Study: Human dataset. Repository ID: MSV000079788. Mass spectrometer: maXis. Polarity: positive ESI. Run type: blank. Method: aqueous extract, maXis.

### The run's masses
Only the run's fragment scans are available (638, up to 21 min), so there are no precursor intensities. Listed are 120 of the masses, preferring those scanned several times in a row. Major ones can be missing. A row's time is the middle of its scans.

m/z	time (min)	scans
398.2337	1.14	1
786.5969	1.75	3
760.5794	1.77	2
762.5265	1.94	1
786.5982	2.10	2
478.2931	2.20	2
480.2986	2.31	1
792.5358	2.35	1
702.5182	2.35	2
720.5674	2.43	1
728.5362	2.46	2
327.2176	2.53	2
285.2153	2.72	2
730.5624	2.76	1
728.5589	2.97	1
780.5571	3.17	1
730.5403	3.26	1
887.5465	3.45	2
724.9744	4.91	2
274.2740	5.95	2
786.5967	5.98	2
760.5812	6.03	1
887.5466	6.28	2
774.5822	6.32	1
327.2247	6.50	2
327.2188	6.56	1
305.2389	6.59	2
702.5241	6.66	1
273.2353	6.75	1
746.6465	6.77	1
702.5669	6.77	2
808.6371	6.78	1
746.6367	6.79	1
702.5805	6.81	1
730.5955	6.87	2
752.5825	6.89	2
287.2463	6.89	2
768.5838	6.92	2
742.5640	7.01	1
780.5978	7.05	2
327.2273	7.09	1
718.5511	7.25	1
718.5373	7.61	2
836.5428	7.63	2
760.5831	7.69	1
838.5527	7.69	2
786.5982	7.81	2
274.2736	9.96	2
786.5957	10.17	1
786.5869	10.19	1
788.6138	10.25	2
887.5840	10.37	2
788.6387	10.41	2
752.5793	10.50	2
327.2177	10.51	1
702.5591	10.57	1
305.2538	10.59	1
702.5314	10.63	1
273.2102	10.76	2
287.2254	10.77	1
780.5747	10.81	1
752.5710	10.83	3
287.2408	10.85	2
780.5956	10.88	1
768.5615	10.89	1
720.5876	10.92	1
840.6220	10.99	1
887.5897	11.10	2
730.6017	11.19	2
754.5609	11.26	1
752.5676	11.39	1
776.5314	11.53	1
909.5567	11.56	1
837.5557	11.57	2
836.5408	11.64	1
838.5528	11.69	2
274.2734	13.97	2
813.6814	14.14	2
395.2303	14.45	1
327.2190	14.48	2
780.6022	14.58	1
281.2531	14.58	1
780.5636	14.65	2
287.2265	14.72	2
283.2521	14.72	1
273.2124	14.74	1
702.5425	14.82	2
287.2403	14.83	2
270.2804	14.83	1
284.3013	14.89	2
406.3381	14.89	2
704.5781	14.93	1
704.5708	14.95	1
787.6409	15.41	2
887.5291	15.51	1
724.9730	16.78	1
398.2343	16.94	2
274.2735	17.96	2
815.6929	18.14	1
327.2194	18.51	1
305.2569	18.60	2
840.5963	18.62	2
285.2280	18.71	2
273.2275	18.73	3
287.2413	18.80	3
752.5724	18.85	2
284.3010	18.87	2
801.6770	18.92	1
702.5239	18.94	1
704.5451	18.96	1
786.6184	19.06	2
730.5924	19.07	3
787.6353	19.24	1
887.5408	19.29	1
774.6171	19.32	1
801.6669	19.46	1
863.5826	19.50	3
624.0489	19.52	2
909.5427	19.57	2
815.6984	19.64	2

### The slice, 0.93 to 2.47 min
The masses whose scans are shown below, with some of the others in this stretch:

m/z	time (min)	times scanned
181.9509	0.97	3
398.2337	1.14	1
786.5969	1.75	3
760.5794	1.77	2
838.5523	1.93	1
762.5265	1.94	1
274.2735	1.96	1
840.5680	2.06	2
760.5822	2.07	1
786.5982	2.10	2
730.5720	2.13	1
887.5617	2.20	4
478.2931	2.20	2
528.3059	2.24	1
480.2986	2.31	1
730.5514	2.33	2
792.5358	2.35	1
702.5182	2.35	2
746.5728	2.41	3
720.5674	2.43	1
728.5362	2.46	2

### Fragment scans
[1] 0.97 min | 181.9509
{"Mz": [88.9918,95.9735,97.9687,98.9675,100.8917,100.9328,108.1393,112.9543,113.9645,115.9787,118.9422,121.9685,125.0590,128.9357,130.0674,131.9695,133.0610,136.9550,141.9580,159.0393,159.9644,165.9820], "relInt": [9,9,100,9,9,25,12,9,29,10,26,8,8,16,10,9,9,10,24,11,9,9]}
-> Likely inorganic or metal-containing ion. Estimated probability 0.80.

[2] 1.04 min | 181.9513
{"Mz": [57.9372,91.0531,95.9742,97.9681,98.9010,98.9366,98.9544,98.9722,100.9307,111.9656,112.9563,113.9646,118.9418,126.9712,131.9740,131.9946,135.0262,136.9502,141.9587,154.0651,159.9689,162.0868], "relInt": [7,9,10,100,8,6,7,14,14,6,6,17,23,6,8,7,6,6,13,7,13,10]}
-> Likely inorganic or metal-containing ion. Estimated probability 0.80.

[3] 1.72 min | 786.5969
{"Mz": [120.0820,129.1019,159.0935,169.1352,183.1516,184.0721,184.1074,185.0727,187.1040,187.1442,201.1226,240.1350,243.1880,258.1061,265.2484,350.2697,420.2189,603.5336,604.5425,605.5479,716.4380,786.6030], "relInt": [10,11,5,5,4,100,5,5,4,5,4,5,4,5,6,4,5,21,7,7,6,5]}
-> phosphatidylcholine; PC 36:2; C44H84NO8P; [M+H]+.
Peak assignments: 786.6030 = C44H85NO8P+ precursor; 605.5479 = C39H73O4+; 603.5336 = C39H71O4+; 350.2697 = C21H36NO3+; 240.1350 = C9H23NO4P+

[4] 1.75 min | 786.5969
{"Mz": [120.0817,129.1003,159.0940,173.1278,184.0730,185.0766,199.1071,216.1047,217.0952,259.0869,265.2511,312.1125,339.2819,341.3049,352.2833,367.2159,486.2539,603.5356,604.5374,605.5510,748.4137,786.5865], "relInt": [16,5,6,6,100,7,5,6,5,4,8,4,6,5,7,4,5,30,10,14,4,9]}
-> Lipid: PC 36:2 (C44H84NO8P, [M+H]+).
Peak assignments: 605.5510 = C39H73O4+; 603.5356 = C39H71O4+; 352.2833 = C21H38NO3+; 341.3049 = C21H41O3+; 265.2511 = C18H33O+; 199.1071 = C7H20O4P+; 120.0817 = C8H10N+

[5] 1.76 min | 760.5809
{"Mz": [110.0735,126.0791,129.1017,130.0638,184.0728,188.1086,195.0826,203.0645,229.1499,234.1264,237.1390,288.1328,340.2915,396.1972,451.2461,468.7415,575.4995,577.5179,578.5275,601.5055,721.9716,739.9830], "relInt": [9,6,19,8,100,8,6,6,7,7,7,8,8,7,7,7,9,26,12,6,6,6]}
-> PC 34:1, C42H82NO8P, [M+H]+; phosphatidylcholine by its class-specific fragments.
Peak assignments: 577.5179 = C37H69O4+; 575.4995 = C37H67O4+; 451.2461 = C21H40O8P+; 130.0638 = C9H8N+

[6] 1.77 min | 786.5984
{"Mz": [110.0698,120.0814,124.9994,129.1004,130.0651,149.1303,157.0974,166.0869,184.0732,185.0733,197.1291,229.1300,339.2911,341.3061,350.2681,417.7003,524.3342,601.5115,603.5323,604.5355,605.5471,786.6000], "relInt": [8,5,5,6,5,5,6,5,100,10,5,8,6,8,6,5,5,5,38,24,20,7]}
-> [M+H]+ of PC 36:2, C44H84NO8P (rule-based lipid annotation).
Peak assignments: 786.6000 = C44H85NO8P+ precursor; 605.5471 = C39H73O4+; 603.5323 = C39H71O4+; 524.3342 = C25H51NO8P+; 350.2681 = C21H36NO3+; 341.3061 = C21H41O3+; 197.1291 = C8H22O3P+; 166.0869 = C9H12NO2+; 130.0651 = C9H8N+; 124.9994 = C2H6O4P+; 120.0814 = C8H10N+

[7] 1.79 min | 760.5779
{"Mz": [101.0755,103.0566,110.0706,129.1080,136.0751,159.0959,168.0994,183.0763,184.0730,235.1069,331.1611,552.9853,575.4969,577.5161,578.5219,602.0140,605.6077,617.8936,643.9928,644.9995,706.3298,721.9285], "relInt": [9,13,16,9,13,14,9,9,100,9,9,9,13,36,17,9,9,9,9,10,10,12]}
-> A weak lead: PC 34:1, C42H82NO8P, [M+H]+. This scan alone may not settle the call. Estimated probability 0.69.
Peak assignments: 577.5161 = C37H69O4+; 575.4969 = C37H67O4+; 235.1069 = C10H20O4P+; 183.0763 = C6H16O4P+; 136.0751 = C8H10NO+

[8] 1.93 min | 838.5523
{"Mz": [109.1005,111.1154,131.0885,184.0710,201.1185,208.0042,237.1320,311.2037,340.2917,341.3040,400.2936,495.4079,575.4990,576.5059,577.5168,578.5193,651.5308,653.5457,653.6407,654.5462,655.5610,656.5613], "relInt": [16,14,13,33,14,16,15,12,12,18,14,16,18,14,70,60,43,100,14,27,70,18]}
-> [M+H]+ of PS 40:5, C46H80NO10P (rule-based lipid annotation). Sum composition; the individual chains are not resolved.
Peak assignments: 656.5613 = C42H74NO4+; 577.5168 = C37H69O4+; 576.5059 = C33H71NO4P+; 575.4990 = C37H67O4+; 400.2936 = C22H43NO3P+; 341.3040 = C21H41O3+; 311.2037 = C14H31O7+; 237.1320 = C10H21O6+; 111.1154 = C8H15+; 109.1005 = C8H13+

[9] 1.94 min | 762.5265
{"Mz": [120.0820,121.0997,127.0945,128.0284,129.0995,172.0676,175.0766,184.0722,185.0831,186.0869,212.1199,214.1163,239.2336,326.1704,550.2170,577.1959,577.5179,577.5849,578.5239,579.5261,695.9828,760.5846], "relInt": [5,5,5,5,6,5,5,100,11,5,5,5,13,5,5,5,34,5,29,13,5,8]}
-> Level 3: PS 34:1 | C40H76NO10P | [M+H]+.
Peak assignments: 578.5239 = C33H73NO4P+; 577.5179 = C37H69O4+; 326.1704 = C13H29NO6P+; 121.0997 = C9H13+

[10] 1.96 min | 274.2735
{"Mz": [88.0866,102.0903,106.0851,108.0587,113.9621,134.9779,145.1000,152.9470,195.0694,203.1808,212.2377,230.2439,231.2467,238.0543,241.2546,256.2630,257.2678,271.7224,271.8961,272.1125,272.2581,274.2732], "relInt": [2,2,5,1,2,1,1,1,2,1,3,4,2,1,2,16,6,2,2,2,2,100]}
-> The ion is C16H36NO2+. Estimated probability 0.92.
Peak assignments: 274.2732 = C16H36NO2+ precursor; 256.2630 = C16H34NO+; 212.2377 = C14H30N+; 106.0851 = C4H12NO2+; 102.0903 = C5H12NO+

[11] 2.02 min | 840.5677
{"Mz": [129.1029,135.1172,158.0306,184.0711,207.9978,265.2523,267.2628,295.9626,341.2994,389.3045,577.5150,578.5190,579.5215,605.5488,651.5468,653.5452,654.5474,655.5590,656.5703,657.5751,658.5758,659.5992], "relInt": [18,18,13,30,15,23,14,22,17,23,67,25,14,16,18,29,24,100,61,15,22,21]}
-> A weak lead: PS 40:4, C46H82NO10P, [M+H]+. Estimated probability 0.57.
Peak assignments: 659.5992 = C43H79O4+; 658.5758 = C42H76NO4+; 656.5703 = C39H79NO4P+; 651.5468 = C40H76O4P+; 605.5488 = C39H73O4+; 577.5150 = C37H69O4+; 389.3045 = C25H41O3+; 265.2523 = C18H33O+; 135.1172 = C10H15+

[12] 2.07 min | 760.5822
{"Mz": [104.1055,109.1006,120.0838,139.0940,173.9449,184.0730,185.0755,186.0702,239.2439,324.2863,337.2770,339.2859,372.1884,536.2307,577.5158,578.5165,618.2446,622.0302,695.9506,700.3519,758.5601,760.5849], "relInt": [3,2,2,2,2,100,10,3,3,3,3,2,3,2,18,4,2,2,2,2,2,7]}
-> Lipid: PC 34:1 (C42H82NO8P, [M+H]+).
Peak assignments: 760.5849 = C42H83NO8P+ precursor; 577.5158 = C37H69O4+

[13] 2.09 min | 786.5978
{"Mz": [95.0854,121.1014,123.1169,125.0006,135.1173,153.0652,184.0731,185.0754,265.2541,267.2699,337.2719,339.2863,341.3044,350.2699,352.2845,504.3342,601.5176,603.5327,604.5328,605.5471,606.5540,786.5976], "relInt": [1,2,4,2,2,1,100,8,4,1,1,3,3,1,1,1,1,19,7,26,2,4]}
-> phosphatidylcholine; PC 36:2; C44H84NO8P; [M+H]+.
Peak assignments: 786.5976 = C44H85NO8P+ precursor; 605.5471 = C39H73O4+; 603.5327 = C39H71O4+

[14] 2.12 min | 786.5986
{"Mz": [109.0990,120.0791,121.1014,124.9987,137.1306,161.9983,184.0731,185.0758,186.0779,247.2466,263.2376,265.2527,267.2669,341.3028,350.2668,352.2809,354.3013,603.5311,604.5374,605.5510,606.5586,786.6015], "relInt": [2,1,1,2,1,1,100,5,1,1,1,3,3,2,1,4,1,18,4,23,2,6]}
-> [M+H]+ of PC 36:2, C44H84NO8P (rule-based lipid annotation).
Peak assignments: 786.6015 = C44H85NO8P+ precursor; 605.5510 = C39H73O4+; 603.5311 = C39H71O4+

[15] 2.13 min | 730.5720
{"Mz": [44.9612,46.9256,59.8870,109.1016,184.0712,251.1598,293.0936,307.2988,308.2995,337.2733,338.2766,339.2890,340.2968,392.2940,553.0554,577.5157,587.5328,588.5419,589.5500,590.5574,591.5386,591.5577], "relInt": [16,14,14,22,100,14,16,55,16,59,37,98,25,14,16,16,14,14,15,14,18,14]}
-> Ion formula probably C41H81NO7P+. Estimated probability 0.79. Likely class: Glycerophospholipids.
Peak assignments: 590.5574 = C35H77NO3P+; 589.5500 = C39H73O3+; 588.5419 = C35H75NO3P+; 577.5157 = C37H69O4+; 339.2890 = C21H39O3+; 337.2733 = C21H37O3+; 307.2988 = C21H39O+; 109.1016 = C8H13+

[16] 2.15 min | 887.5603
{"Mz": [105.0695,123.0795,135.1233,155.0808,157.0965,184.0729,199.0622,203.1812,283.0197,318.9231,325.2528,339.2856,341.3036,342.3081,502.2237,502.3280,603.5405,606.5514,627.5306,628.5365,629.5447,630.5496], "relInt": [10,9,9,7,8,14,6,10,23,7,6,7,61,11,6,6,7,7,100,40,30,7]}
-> Likely formula C47H83O13P ([M+H]+, ion C47H84O13P+). Estimated probability 0.86. Likely class: Glycerophospholipids.
Peak assignments: 627.5306 = C41H71O4+; 341.3036 = C21H41O3+; 339.2856 = C21H39O3+; 325.2528 = C23H33O+; 283.0197 = C8H12O9P+; 123.0795 = C8H11O+; 105.0695 = C8H9+

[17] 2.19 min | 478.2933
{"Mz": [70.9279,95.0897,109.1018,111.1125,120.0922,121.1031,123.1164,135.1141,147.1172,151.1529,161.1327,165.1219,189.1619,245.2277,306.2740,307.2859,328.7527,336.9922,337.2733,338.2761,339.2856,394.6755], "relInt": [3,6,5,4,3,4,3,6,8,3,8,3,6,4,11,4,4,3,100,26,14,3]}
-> lysophosphatidylethanolamine; LPE 18:2; C23H44NO7P; [M+H]+.
Peak assignments: 339.2856 = C21H39O3+; 337.2733 = C21H37O3+; 245.2277 = C18H29+; 189.1619 = C14H21+; 161.1327 = C12H17+; 147.1172 = C11H15+; 109.1018 = C8H13+

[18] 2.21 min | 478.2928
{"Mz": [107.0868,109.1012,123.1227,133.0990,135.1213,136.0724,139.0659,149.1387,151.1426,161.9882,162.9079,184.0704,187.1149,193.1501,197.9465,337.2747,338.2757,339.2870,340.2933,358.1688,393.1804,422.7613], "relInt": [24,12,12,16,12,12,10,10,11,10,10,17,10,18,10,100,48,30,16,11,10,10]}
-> Ion formula probably C23H45NO7P+. Estimated probability 0.81. Likely class: Glycerophospholipids.
Peak assignments: 339.2870 = C21H39O3+; 337.2747 = C21H37O3+; 109.1012 = C8H13+

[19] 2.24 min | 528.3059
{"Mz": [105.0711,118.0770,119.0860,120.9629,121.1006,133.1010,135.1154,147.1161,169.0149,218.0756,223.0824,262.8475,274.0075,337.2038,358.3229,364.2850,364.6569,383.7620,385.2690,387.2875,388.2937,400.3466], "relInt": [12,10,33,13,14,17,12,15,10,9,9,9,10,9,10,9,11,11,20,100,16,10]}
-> Level 3: LPE 22:5 | C27H46NO7P | [M+H]+.
Peak assignments: 387.2875 = C25H39O3+; 385.2690 = C18H42O6P+; 364.2850 = C22H38NO3+; 147.1161 = C11H15+; 135.1154 = C10H15+; 133.1010 = C10H13+; 121.1006 = C9H13+; 119.0860 = C9H11+

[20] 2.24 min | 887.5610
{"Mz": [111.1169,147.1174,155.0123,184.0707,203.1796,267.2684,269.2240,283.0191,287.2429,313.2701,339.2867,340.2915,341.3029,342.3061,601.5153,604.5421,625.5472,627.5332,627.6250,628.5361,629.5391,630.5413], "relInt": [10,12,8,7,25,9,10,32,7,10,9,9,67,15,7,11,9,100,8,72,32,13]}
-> Likely formula C47H83O13P ([M+H]+, ion C47H84O13P+). Estimated probability 0.79. Likely class: Glycerophospholipids. This scan alone may not settle the call.
Peak assignments: 627.5332 = C41H71O4+; 601.5153 = C39H69O4+; 341.3029 = C21H41O3+; 339.2867 = C21H39O3+; 313.2701 = C19H37O3+; 283.0191 = C8H12O9P+; 269.2240 = C20H29+; 267.2684 = C18H35O+; 203.1796 = C15H23+; 147.1174 = C11H15+; 111.1169 = C8H15+

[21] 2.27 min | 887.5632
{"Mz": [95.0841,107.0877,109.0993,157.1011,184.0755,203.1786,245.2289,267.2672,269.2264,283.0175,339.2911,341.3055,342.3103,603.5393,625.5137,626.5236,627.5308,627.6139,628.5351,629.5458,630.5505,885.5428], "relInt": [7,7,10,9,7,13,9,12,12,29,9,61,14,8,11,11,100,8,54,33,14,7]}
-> Likely formula C47H83O13P ([M+H]+, ion C47H84O13P+). Estimated probability 0.93. Likely class: Glycerophospholipids.
Peak assignments: 629.5458 = C41H73O4+; 627.5308 = C41H71O4+; 341.3055 = C21H41O3+; 339.2911 = C21H39O3+; 269.2264 = C20H29+; 267.2672 = C18H35O+; 203.1786 = C15H23+; 157.1011 = C12H13+; 95.0841 = C7H11+

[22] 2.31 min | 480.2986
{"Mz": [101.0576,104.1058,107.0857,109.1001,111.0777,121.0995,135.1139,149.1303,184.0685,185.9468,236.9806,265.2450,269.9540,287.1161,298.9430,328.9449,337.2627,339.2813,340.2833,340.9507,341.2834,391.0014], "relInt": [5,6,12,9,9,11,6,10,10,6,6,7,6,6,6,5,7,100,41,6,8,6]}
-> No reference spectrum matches. No formula scored well. Neutral losses: C2H8NO4P to 339.2813. By mass alone: 107.0857 C8H11+, 104.1058 C5H14NO+.

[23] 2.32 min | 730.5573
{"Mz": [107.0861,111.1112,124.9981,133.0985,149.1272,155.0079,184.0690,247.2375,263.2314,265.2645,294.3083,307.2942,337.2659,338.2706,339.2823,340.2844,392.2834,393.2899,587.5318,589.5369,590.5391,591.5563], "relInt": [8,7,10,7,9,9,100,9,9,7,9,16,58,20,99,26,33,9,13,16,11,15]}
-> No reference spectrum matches. No formula scored well. Neutral losses: C2H8NO4P to 589.5369. By mass alone: 149.1272 C6H17N2O2+, 107.0861 C8H11+.

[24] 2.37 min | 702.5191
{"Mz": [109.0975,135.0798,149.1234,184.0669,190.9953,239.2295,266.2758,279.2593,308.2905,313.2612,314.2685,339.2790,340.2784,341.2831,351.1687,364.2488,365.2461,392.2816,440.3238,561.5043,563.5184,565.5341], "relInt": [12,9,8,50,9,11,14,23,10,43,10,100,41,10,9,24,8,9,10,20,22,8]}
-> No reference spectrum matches. No formula scored well. Neutral losses: C2H8NO4P to 561.5043.

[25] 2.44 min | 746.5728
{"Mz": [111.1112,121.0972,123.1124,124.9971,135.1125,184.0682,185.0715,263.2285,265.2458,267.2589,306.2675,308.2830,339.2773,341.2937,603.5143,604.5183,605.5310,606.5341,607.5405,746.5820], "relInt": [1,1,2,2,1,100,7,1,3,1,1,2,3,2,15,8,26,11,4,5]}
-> Ion formula probably C41H81NO8P+. Some main peaks are unassigned, so the spectrum may be mixed.

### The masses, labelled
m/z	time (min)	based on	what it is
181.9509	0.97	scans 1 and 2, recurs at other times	probably an inorganic or metal-containing ion (perhaps background, or a peak's tail)
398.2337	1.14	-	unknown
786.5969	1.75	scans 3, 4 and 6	PC 36:2, C44H84NO8P [M+H]+
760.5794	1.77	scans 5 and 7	PC 34:1, C42H82NO8P [M+H]+
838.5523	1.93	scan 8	PS 40:5, C46H80NO10P [M+H]+
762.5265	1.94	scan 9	PS 34:1, C40H76NO10P [M+H]+
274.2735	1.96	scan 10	C16H36NO2+
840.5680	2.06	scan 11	tentatively PS 40:4, C46H82NO10P [M+H]+
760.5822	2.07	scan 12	PC 34:1, C42H82NO8P [M+H]+
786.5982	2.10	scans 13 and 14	PC 36:2, C44H84NO8P [M+H]+
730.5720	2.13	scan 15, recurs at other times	tentatively C41H81NO7P+ (perhaps background, or a peak's tail)
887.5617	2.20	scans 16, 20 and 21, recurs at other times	probably C47H83O13P [M+H]+ (perhaps background, or a peak's tail)
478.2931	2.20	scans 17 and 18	LPE 18:2, C23H44NO7P [M+H]+
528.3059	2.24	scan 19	LPE 22:5, C27H46NO7P [M+H]+
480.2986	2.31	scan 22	unknown
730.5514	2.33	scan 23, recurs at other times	unknown (perhaps background, or a peak's tail)
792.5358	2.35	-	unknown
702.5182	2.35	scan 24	unknown
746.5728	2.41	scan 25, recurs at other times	tentatively C41H81NO8P+ (the spectrum may be mixed) (perhaps background, or a peak's tail)
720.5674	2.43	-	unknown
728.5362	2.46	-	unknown